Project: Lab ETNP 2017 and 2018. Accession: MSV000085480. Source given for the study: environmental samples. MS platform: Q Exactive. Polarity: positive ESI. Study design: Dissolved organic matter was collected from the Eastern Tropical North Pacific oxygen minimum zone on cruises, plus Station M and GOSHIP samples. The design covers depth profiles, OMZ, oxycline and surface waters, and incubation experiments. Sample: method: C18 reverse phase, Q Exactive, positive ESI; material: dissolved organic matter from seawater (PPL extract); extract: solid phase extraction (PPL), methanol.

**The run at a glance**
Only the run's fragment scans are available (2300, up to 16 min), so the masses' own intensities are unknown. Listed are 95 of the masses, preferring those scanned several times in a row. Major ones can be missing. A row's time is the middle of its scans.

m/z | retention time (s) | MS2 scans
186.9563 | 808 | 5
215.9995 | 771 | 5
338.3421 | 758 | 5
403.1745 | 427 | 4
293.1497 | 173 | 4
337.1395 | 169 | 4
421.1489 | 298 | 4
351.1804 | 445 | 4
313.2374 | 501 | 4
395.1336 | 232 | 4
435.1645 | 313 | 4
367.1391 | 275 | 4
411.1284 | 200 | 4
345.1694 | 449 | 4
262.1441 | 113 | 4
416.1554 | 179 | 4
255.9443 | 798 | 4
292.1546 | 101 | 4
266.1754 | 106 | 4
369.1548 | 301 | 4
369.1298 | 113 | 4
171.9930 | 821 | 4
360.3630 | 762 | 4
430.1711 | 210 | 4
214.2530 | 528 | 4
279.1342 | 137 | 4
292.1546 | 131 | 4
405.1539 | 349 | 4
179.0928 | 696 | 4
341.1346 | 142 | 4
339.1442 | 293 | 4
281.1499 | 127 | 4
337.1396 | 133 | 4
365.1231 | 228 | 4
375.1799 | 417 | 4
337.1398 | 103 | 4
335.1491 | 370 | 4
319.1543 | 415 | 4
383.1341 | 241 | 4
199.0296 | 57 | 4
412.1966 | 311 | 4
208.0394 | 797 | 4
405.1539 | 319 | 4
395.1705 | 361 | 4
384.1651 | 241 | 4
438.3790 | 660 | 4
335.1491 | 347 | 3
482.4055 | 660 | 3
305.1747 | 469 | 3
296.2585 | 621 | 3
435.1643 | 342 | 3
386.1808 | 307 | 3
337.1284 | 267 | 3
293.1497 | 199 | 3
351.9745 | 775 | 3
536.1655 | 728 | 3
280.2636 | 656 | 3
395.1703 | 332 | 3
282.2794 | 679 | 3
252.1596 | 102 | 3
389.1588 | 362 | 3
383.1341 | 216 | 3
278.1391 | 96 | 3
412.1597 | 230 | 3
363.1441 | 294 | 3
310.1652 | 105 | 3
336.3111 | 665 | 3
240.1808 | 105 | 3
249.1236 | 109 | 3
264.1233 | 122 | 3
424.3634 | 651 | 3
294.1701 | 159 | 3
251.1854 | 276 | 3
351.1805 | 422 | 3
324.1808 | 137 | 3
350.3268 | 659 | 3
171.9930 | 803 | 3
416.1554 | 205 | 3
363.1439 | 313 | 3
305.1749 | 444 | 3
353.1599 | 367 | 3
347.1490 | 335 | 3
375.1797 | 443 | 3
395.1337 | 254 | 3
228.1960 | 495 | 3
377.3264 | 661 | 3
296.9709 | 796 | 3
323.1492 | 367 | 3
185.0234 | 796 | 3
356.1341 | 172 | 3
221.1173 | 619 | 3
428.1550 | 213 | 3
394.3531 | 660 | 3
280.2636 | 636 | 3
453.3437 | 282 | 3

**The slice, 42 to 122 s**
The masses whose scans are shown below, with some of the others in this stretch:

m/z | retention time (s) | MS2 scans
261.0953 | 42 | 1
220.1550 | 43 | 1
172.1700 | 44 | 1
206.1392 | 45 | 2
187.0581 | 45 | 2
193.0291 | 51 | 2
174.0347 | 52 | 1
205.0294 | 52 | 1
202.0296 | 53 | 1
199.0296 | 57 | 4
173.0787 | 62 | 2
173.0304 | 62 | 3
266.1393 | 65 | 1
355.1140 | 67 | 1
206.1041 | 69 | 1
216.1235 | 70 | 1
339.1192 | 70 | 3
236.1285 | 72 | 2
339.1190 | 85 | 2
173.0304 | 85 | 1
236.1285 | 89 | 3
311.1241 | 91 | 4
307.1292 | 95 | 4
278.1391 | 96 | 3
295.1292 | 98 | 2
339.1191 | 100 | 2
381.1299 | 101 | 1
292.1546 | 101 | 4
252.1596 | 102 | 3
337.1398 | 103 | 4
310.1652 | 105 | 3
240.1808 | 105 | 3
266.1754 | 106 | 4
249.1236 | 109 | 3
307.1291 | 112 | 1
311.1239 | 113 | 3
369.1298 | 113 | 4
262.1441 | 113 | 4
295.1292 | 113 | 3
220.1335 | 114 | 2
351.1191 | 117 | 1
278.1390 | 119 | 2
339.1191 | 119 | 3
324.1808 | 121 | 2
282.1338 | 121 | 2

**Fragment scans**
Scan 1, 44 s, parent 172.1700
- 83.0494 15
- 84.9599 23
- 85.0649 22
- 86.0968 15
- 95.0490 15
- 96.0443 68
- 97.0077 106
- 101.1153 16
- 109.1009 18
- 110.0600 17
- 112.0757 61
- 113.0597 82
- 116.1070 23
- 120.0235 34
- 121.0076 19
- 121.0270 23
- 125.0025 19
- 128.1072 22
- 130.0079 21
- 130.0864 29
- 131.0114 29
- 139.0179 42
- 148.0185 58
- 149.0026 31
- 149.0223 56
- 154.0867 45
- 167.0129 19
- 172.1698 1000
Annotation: Losses from the precursor: C4H8 to 116.1070. By mass alone: 128.1072 C7H14NO+, 116.1070 C6H14NO+, 86.0968 C5H12N+, 85.0649 C5H9O+. No formula scored well. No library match.

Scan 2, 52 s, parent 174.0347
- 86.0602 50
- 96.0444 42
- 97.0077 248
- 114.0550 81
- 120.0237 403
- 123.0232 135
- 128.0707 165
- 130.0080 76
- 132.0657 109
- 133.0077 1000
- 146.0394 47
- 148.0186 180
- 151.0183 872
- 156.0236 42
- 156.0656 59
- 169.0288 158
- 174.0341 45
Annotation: By mass alone: 114.0550 C5H8NO2+. No formula scored well. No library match.

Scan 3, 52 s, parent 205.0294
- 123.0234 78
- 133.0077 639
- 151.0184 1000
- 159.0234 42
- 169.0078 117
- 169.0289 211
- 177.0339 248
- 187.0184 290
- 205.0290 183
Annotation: Losses from the precursor: H2O to 187.0184, CO to 177.0339, 2 H2O to 169.0078. No formula scored well. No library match.

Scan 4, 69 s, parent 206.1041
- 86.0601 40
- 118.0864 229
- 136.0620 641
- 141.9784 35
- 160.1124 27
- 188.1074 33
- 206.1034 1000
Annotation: By mass alone: 136.0620 C5H6N5+, 118.0864 C5H12NO2+, 86.0601 C4H8NO+. No formula scored well. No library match.

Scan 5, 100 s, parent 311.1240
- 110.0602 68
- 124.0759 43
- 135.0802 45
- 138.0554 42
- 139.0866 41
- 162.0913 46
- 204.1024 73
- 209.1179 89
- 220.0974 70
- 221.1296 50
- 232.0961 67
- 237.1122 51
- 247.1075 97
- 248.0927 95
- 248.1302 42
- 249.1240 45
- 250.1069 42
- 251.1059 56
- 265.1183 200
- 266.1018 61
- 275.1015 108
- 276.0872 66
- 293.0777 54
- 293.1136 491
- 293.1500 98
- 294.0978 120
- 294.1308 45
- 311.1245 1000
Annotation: C14H19N2O6+; most likely C14H18N2O6 as [M+H]+. No structure assigned.
Peak assignments:
311.1245: C14H19N2O6+ (precursor)
294.0978: C14H16NO6+ (NH3 lost)
293.1136: C14H17N2O5+ (H2O lost)
276.0872: C14H14NO5+ (H2O + NH3 lost)
266.1018: C13H16NO5+ (CH3NO lost)
265.1183: C13H17N2O4+ (CH2O2 lost)
250.1069: C13H16NO4+ (CH3NO2 lost)
249.1240: C13H17N2O3+ (CH2O3 lost)
248.0927: C13H14NO4+ (CH5NO2 lost)
247.1075: C13H15N2O3+ (CH2O2 + H2O lost)
237.1122: C13H17O4+ (CH2N2O2 lost)
232.0961: C13H14NO3+ (CH5NO3 lost)
221.1296: C12H17N2O2+ (C2H2O4 lost)
220.0974: C12H14NO3+ (C2H5NO3 lost)
209.1179: C12H17O3+
204.1024: C12H14NO2+
162.0913: C10H12NO+
139.0866: C7H11N2O+
138.0554: C7H8NO2+
135.0802: C9H11O+
124.0759: C7H10NO+
110.0602: C6H8NO+

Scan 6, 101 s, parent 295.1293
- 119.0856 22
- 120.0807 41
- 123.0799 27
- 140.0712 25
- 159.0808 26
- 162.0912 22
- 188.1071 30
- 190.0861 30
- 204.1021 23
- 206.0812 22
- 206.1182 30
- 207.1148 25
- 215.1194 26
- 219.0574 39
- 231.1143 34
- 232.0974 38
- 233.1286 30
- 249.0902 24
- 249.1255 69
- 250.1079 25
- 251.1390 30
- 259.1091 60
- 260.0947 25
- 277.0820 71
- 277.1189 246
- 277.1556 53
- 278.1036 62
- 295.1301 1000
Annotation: The ion is C14H19N2O5+.
Peak assignments:
295.1301: C14H19N2O5+ (precursor)
277.1189: C14H17N2O4+ (H2O lost)
251.1390: C13H19N2O3+ (CO2 lost)
250.1079: C13H16NO4+ (CH3NO lost)
233.1286: C13H17N2O2+ (CH2O3 lost)
232.0974: C13H14NO3+ (CH5NO2 lost)
206.1182: C12H16NO2+ (C2H3NO3 lost)
206.0812: C11H12NO3+ (C3H7NO2 lost)
204.1021: C12H14NO2+ (C2H5NO3 lost)
190.0861: C11H12NO2+
188.1071: C12H14NO+
162.0912: C10H12NO+
159.0808: C11H11O+
140.0712: C7H10NO2+
123.0799: C8H11O+
120.0807: C8H10N+
119.0856: C9H11+

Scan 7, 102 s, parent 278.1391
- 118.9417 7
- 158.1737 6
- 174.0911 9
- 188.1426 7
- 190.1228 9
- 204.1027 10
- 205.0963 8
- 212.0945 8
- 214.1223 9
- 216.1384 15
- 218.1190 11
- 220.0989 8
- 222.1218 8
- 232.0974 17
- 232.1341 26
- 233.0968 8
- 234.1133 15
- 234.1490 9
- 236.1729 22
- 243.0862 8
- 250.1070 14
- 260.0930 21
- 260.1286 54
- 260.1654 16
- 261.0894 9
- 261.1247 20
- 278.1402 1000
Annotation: The ion is C15H20NO4+.
Peak assignments:
278.1402: C15H20NO4+ (precursor)
260.1286: C15H18NO3+ (H2O lost)
250.1070: C13H16NO4+ (C2H4 lost)
234.1490: C14H20NO2+ (CO2 lost)
234.1133: C13H16NO3+ (C2H4O lost)
232.1341: C14H18NO2+ (CH2O2 lost)
232.0974: C13H14NO3+ (C2H6O lost)
216.1384: C14H18NO+ (CH2O3 lost)
214.1223: C14H16NO+ (CH2O2 + H2O lost)
204.1027: C12H14NO2+ (C3H6O2 lost)
190.1228: C12H16NO+ (C3H4O3 lost)
188.1426: C13H18N+ (C2H2O4 lost)
174.0911: C11H12NO+

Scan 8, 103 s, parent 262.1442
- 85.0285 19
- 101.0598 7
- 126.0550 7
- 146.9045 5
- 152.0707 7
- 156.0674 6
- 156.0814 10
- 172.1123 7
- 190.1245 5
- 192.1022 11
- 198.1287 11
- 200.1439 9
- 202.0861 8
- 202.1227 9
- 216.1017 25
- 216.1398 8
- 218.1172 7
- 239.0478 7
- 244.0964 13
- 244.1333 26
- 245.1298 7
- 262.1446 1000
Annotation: The ion is C15H20NO3+.
Peak assignments:
262.1446: C15H20NO3+ (precursor)
244.1333: C15H18NO2+ (H2O lost)
218.1172: C13H16NO2+ (C2H4O lost)
216.1017: C13H14NO2+ (C2H6O lost)
202.1227: C13H16NO+ (C2H4O2 lost)
202.0861: C12H12NO2+ (C3H8O lost)
200.1439: C14H18N+ (CH2O3 lost)
198.1287: C14H16N+ (CH2O2 + H2O lost)
192.1022: C11H14NO2+ (C4H6O lost)
172.1123: C12H14N+ (C3H6O3 lost)
156.0814: C11H10N+
152.0707: C8H10NO2+
126.0550: C6H8NO2+
101.0598: C5H9O2+
85.0285: C4H5O2+

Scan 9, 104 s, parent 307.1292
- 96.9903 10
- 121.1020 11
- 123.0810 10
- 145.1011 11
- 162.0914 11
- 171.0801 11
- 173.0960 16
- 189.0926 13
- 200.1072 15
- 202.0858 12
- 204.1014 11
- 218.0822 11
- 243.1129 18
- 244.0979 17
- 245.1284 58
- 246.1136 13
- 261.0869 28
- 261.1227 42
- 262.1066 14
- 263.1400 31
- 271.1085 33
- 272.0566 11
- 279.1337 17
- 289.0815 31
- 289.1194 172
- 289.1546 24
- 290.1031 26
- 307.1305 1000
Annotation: The ion is C15H19N2O5+.
Peak assignments:
307.1305: C15H19N2O5+ (precursor)
290.1031: C15H16NO5+ (NH3 lost)
289.1194: C15H17N2O4+ (H2O lost)
279.1337: C14H19N2O4+ (CO lost)
271.1085: C15H15N2O3+ (2 H2O lost)
263.1400: C14H19N2O3+ (CO2 lost)
261.1227: C14H17N2O3+ (CH2O2 lost)
261.0869: C13H13N2O4+ (C2H6O lost)
246.1136: C14H16NO3+ (CH3NO2 lost)
245.1284: C14H17N2O2+ (CH2O3 lost)
244.0979: C14H14NO3+ (CH5NO2 lost)
243.1129: C14H15N2O2+ (CH2O2 + H2O lost)
218.0822: C12H12NO3+ (C3H7NO2 lost)
204.1014: C12H14NO2+
202.0858: C12H12NO2+
200.1072: C13H14NO+
173.0960: C12H13O+
171.0801: C12H11O+
162.0914: C10H12NO+
145.1011: C11H13+
123.0810: C8H11O+
121.1020: C9H13+

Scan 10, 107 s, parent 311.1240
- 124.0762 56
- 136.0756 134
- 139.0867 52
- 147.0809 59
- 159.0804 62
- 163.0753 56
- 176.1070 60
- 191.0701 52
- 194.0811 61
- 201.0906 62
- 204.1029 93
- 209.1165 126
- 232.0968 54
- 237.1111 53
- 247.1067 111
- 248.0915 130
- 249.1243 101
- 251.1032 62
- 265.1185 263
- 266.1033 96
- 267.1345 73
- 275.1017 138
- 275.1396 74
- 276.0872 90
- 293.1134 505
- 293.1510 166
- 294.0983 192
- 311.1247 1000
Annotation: C14H19N2O6+; most likely C14H18N2O6 as [M+H]+. No structure assigned.
Peak assignments:
311.1247: C14H19N2O6+ (precursor)
294.0983: C14H16NO6+ (NH3 lost)
293.1134: C14H17N2O5+ (H2O lost)
276.0872: C14H14NO5+ (H2O + NH3 lost)
267.1345: C13H19N2O4+ (CO2 lost)
266.1033: C13H16NO5+ (CH3NO lost)
265.1185: C13H17N2O4+ (CH2O2 lost)
251.1032: C12H15N2O4+ (C2H4O2 lost)
249.1243: C13H17N2O3+ (CH2O3 lost)
248.0915: C13H14NO4+ (CH5NO2 lost)
232.0968: C13H14NO3+ (CH5NO3 lost)
209.1165: C12H17O3+
204.1029: C12H14NO2+
201.0906: C13H13O2+
194.0811: C10H12NO3+
191.0701: C11H11O3+
176.1070: C11H14NO+
163.0753: C10H11O2+
159.0804: C11H11O+
147.0809: C10H11O+
139.0867: C7H11N2O+
136.0756: C8H10NO+
124.0762: C7H10NO+

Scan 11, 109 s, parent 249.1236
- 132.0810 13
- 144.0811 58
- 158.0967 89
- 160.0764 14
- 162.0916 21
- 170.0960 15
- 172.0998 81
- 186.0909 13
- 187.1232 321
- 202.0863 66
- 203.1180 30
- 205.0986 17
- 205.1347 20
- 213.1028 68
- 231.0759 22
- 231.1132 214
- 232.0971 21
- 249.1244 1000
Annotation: The ion is C13H17N2O3+.
Peak assignments:
249.1244: C13H17N2O3+ (precursor)
232.0971: C13H14NO3+ (NH3 lost)
231.1132: C13H15N2O2+ (H2O lost)
213.1028: C13H13N2O+ (2 H2O lost)
205.1347: C12H17N2O+ (CO2 lost)
203.1180: C12H15N2O+ (CH2O2 lost)
202.0863: C12H12NO2+ (CH5NO lost)
187.1232: C12H15N2+ (CH2O3 lost)
186.0909: C12H12NO+ (CH5NO2 lost)
172.0998: C11H12N2+•
170.0960: C12H12N+ (CH5NO3 lost)
162.0916: C10H12NO+ (C3H5NO2 lost)
160.0764: C10H10NO+ (C3H7NO2 lost)
158.0967: C11H12N+ (C2H5NO3 lost)
144.0811: C10H10N+
132.0810: C9H10N+

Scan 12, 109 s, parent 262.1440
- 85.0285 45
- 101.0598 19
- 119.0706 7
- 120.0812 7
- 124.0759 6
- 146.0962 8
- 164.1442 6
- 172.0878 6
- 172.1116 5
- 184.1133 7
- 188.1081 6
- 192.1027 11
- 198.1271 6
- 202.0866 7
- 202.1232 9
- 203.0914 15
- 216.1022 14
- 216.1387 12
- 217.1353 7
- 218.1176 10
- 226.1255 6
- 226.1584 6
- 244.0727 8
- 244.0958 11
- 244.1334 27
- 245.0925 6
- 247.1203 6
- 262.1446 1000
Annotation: The ion is C15H20NO3+.
Peak assignments:
262.1446: C15H20NO3+ (precursor)
247.1203: C14H17NO3+•
244.1334: C15H18NO2+ (H2O lost)
218.1176: C13H16NO2+ (C2H4O lost)
216.1387: C14H18NO+ (CH2O2 lost)
216.1022: C13H14NO2+ (C2H6O lost)
202.1232: C13H16NO+ (C2H4O2 lost)
202.0866: C12H12NO2+ (C3H8O lost)
198.1271: C14H16N+ (CH2O2 + H2O lost)
192.1027: C11H14NO2+ (C4H6O lost)
188.1081: C12H14NO+ (C3H6O2 lost)
172.1116: C12H14N+ (C3H6O3 lost)
172.0878: C12H12O+•
164.1442: C11H18N+ (C4H2O3 lost)
146.0962: C10H12N+
124.0759: C7H10NO+
120.0812: C8H10N+
119.0706: C5H11O3+
101.0598: C5H9O2+
85.0285: C4H5O2+

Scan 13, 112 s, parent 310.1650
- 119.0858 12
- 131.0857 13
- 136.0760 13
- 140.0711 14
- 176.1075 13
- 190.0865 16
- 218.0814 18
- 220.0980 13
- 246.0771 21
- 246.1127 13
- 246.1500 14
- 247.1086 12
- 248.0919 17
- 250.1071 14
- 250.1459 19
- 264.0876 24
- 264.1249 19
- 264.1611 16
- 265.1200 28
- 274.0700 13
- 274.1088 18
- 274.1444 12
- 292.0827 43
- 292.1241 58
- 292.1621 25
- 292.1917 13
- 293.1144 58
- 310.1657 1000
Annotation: Ion formula probably C16H24NO5+.

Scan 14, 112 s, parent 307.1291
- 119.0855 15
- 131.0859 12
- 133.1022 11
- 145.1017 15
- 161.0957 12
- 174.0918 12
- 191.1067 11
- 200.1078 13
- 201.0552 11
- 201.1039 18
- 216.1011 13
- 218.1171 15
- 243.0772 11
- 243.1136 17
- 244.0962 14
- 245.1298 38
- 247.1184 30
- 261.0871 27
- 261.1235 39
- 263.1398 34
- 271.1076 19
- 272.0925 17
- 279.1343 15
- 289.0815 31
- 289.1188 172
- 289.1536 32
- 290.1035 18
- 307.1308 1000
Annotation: The ion is C15H19N2O5+.
Peak assignments:
307.1308: C15H19N2O5+ (precursor)
290.1035: C15H16NO5+ (NH3 lost)
289.1188: C15H17N2O4+ (H2O lost)
279.1343: C14H19N2O4+ (CO lost)
272.0925: C15H14NO4+ (H2O + NH3 lost)
271.1076: C15H15N2O3+ (2 H2O lost)
263.1398: C14H19N2O3+ (CO2 lost)
261.1235: C14H17N2O3+ (CH2O2 lost)
261.0871: C13H13N2O4+ (C2H6O lost)
244.0962: C14H14NO3+ (CH5NO2 lost)
243.1136: C14H15N2O2+ (CH2O2 + H2O lost)
243.0772: C13H11N2O3+
218.1171: C13H16NO2+ (C2H3NO3 lost)
201.0552: C12H9O3+
200.1078: C13H14NO+
191.1067: C12H15O2+
174.0918: C11H12NO+
161.0957: C11H13O+
145.1017: C11H13+
133.1022: C10H13+
131.0859: C10H11+
119.0855: C9H11+

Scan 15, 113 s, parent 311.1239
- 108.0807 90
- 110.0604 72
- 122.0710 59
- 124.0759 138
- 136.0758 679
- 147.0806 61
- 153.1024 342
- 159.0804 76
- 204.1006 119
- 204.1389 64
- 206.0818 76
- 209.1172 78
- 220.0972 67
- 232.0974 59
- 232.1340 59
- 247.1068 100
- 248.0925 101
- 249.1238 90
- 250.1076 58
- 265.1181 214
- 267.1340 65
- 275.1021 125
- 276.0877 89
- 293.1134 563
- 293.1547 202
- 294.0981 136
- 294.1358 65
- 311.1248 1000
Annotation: C14H19N2O6+; most likely C14H18N2O6 as [M+H]+. No structure assigned.
Peak assignments:
311.1248: C14H19N2O6+ (precursor)
294.0981: C14H16NO6+ (NH3 lost)
293.1134: C14H17N2O5+ (H2O lost)
276.0877: C14H14NO5+ (H2O + NH3 lost)
275.1021: C14H15N2O4+ (2 H2O lost)
267.1340: C13H19N2O4+ (CO2 lost)
265.1181: C13H17N2O4+ (CH2O2 lost)
250.1076: C13H16NO4+ (CH3NO2 lost)
249.1238: C13H17N2O3+ (CH2O3 lost)
248.0925: C13H14NO4+ (CH5NO2 lost)
232.0974: C13H14NO3+ (CH5NO3 lost)
220.0972: C12H14NO3+ (C2H5NO3 lost)
209.1172: C12H17O3+
206.0818: C11H12NO3+
204.1389: C13H18NO+
159.0804: C11H11O+
153.1024: C8H13N2O+
147.0806: C10H11O+
136.0758: C8H10NO+
124.0759: C7H10NO+
110.0604: C6H8NO+
108.0807: C7H10N+

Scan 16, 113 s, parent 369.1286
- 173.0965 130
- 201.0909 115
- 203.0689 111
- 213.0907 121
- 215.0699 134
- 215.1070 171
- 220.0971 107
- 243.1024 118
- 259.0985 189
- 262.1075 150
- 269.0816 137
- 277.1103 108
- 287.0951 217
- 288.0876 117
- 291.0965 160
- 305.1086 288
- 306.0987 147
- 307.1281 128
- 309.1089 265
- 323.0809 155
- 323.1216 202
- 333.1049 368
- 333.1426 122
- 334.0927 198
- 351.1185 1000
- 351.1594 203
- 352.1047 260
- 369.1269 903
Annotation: Losses from the precursor: H2O to 351.1185, H2O + NH3 to 334.0927. No formula scored well. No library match.

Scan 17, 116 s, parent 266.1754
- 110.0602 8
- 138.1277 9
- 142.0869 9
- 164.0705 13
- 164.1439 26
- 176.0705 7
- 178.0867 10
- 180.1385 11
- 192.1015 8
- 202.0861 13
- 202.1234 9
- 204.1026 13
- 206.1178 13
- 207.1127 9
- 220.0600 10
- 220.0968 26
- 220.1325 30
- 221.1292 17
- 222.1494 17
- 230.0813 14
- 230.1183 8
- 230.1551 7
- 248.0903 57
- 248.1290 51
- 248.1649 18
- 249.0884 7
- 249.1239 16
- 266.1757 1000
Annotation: Ion formula probably C15H24NO3+.

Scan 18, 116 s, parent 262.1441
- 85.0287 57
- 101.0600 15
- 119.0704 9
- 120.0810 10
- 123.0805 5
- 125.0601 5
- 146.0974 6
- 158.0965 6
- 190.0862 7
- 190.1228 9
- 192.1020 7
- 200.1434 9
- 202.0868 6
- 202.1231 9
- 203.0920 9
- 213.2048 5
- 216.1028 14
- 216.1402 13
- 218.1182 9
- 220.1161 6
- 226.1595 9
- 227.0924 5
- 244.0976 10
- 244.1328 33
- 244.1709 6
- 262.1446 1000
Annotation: The ion is C15H20NO3+.
Peak assignments:
262.1446: C15H20NO3+ (precursor)
244.1328: C15H18NO2+ (H2O lost)
218.1182: C13H16NO2+ (C2H4O lost)
216.1028: C13H14NO2+ (C2H6O lost)
202.1231: C13H16NO+ (C2H4O2 lost)
202.0868: C12H12NO2+ (C3H8O lost)
200.1434: C14H18N+ (CH2O3 lost)
192.1020: C11H14NO2+ (C4H6O lost)
190.1228: C12H16NO+ (C3H4O2 lost)
190.0862: C11H12NO2+ (C4H8O lost)
158.0965: C11H12N+
146.0974: C10H12N+
125.0601: C7H9O2+
123.0805: C8H11O+
120.0810: C8H10N+
119.0704: C5H11O3+
101.0600: C5H9O2+
85.0287: C4H5O2+

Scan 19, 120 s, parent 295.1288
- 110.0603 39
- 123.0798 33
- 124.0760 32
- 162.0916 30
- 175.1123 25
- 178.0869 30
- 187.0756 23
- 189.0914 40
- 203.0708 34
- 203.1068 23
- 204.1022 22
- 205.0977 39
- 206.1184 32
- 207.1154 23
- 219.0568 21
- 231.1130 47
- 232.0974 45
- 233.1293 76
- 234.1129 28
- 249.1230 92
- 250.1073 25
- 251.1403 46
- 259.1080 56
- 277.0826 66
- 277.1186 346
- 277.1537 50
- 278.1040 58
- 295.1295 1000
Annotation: The ion is C14H19N2O5+.
Peak assignments:
295.1295: C14H19N2O5+ (precursor)
277.1186: C14H17N2O4+ (H2O lost)
259.1080: C14H15N2O3+ (2 H2O lost)
250.1073: C13H16NO4+ (CH3NO lost)
249.1230: C13H17N2O3+ (CH2O2 lost)
234.1129: C13H16NO3+ (CH3NO2 lost)
233.1293: C13H17N2O2+ (CH2O3 lost)
232.0974: C13H14NO3+ (CH5NO2 lost)
231.1130: C13H15N2O2+ (CH2O2 + H2O lost)
206.1184: C12H16NO2+ (C2H3NO3 lost)
205.0977: C11H13N2O2+ (C3H6O3 lost)
204.1022: C12H14NO2+ (C2H5NO3 lost)
203.1068: C13H15O2+ (CH4N2O3 lost)
203.0708: C12H11O3+ (C2H8N2O2 lost)
189.0914: C12H13O2+
187.0756: C12H11O2+
178.0869: C10H12NO2+
175.1123: C12H15O+
162.0916: C10H12NO+
124.0760: C7H10NO+
123.0798: C8H11O+
110.0603: C6H8NO+

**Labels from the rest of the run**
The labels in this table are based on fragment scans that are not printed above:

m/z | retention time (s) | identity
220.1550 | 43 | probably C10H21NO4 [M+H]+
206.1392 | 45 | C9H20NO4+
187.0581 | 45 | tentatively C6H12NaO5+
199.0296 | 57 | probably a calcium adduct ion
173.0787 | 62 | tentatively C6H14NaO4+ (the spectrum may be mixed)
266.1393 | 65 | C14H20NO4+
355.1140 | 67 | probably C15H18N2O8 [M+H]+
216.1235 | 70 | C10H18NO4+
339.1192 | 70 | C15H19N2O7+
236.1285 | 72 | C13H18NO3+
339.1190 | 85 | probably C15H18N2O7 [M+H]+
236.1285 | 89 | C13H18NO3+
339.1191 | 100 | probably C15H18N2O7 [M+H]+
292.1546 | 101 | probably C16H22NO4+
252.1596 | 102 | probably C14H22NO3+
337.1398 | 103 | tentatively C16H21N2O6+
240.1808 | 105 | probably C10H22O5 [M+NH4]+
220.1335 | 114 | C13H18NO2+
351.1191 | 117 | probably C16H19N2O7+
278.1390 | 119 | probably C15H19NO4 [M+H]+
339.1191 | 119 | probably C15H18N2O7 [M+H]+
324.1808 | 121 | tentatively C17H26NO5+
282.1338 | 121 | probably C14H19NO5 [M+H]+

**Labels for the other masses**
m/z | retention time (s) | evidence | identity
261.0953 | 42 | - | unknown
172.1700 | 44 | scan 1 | unknown
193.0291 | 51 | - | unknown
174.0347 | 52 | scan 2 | unknown
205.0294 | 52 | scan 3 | unknown
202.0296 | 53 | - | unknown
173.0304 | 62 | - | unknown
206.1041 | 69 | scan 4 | unknown
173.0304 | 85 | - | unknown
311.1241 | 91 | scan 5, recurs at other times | probably C14H18N2O6 [M+H]+ (perhaps background, or a peak's tail)
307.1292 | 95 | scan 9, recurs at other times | C15H19N2O5+ (perhaps background, or a peak's tail)
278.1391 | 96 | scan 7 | C15H20NO4+
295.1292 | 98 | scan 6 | C14H19N2O5+
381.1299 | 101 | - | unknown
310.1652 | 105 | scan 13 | tentatively C16H24NO5+
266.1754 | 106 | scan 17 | tentatively C15H24NO3+
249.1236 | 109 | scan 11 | C13H17N2O3+
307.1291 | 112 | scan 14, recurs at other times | C15H19N2O5+ (perhaps background, or a peak's tail)
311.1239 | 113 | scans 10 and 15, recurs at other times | probably C14H18N2O6 [M+H]+ (perhaps background, or a peak's tail)
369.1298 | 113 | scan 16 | unknown
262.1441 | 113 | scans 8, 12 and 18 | C15H20NO3+
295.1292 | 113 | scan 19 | C14H19N2O5+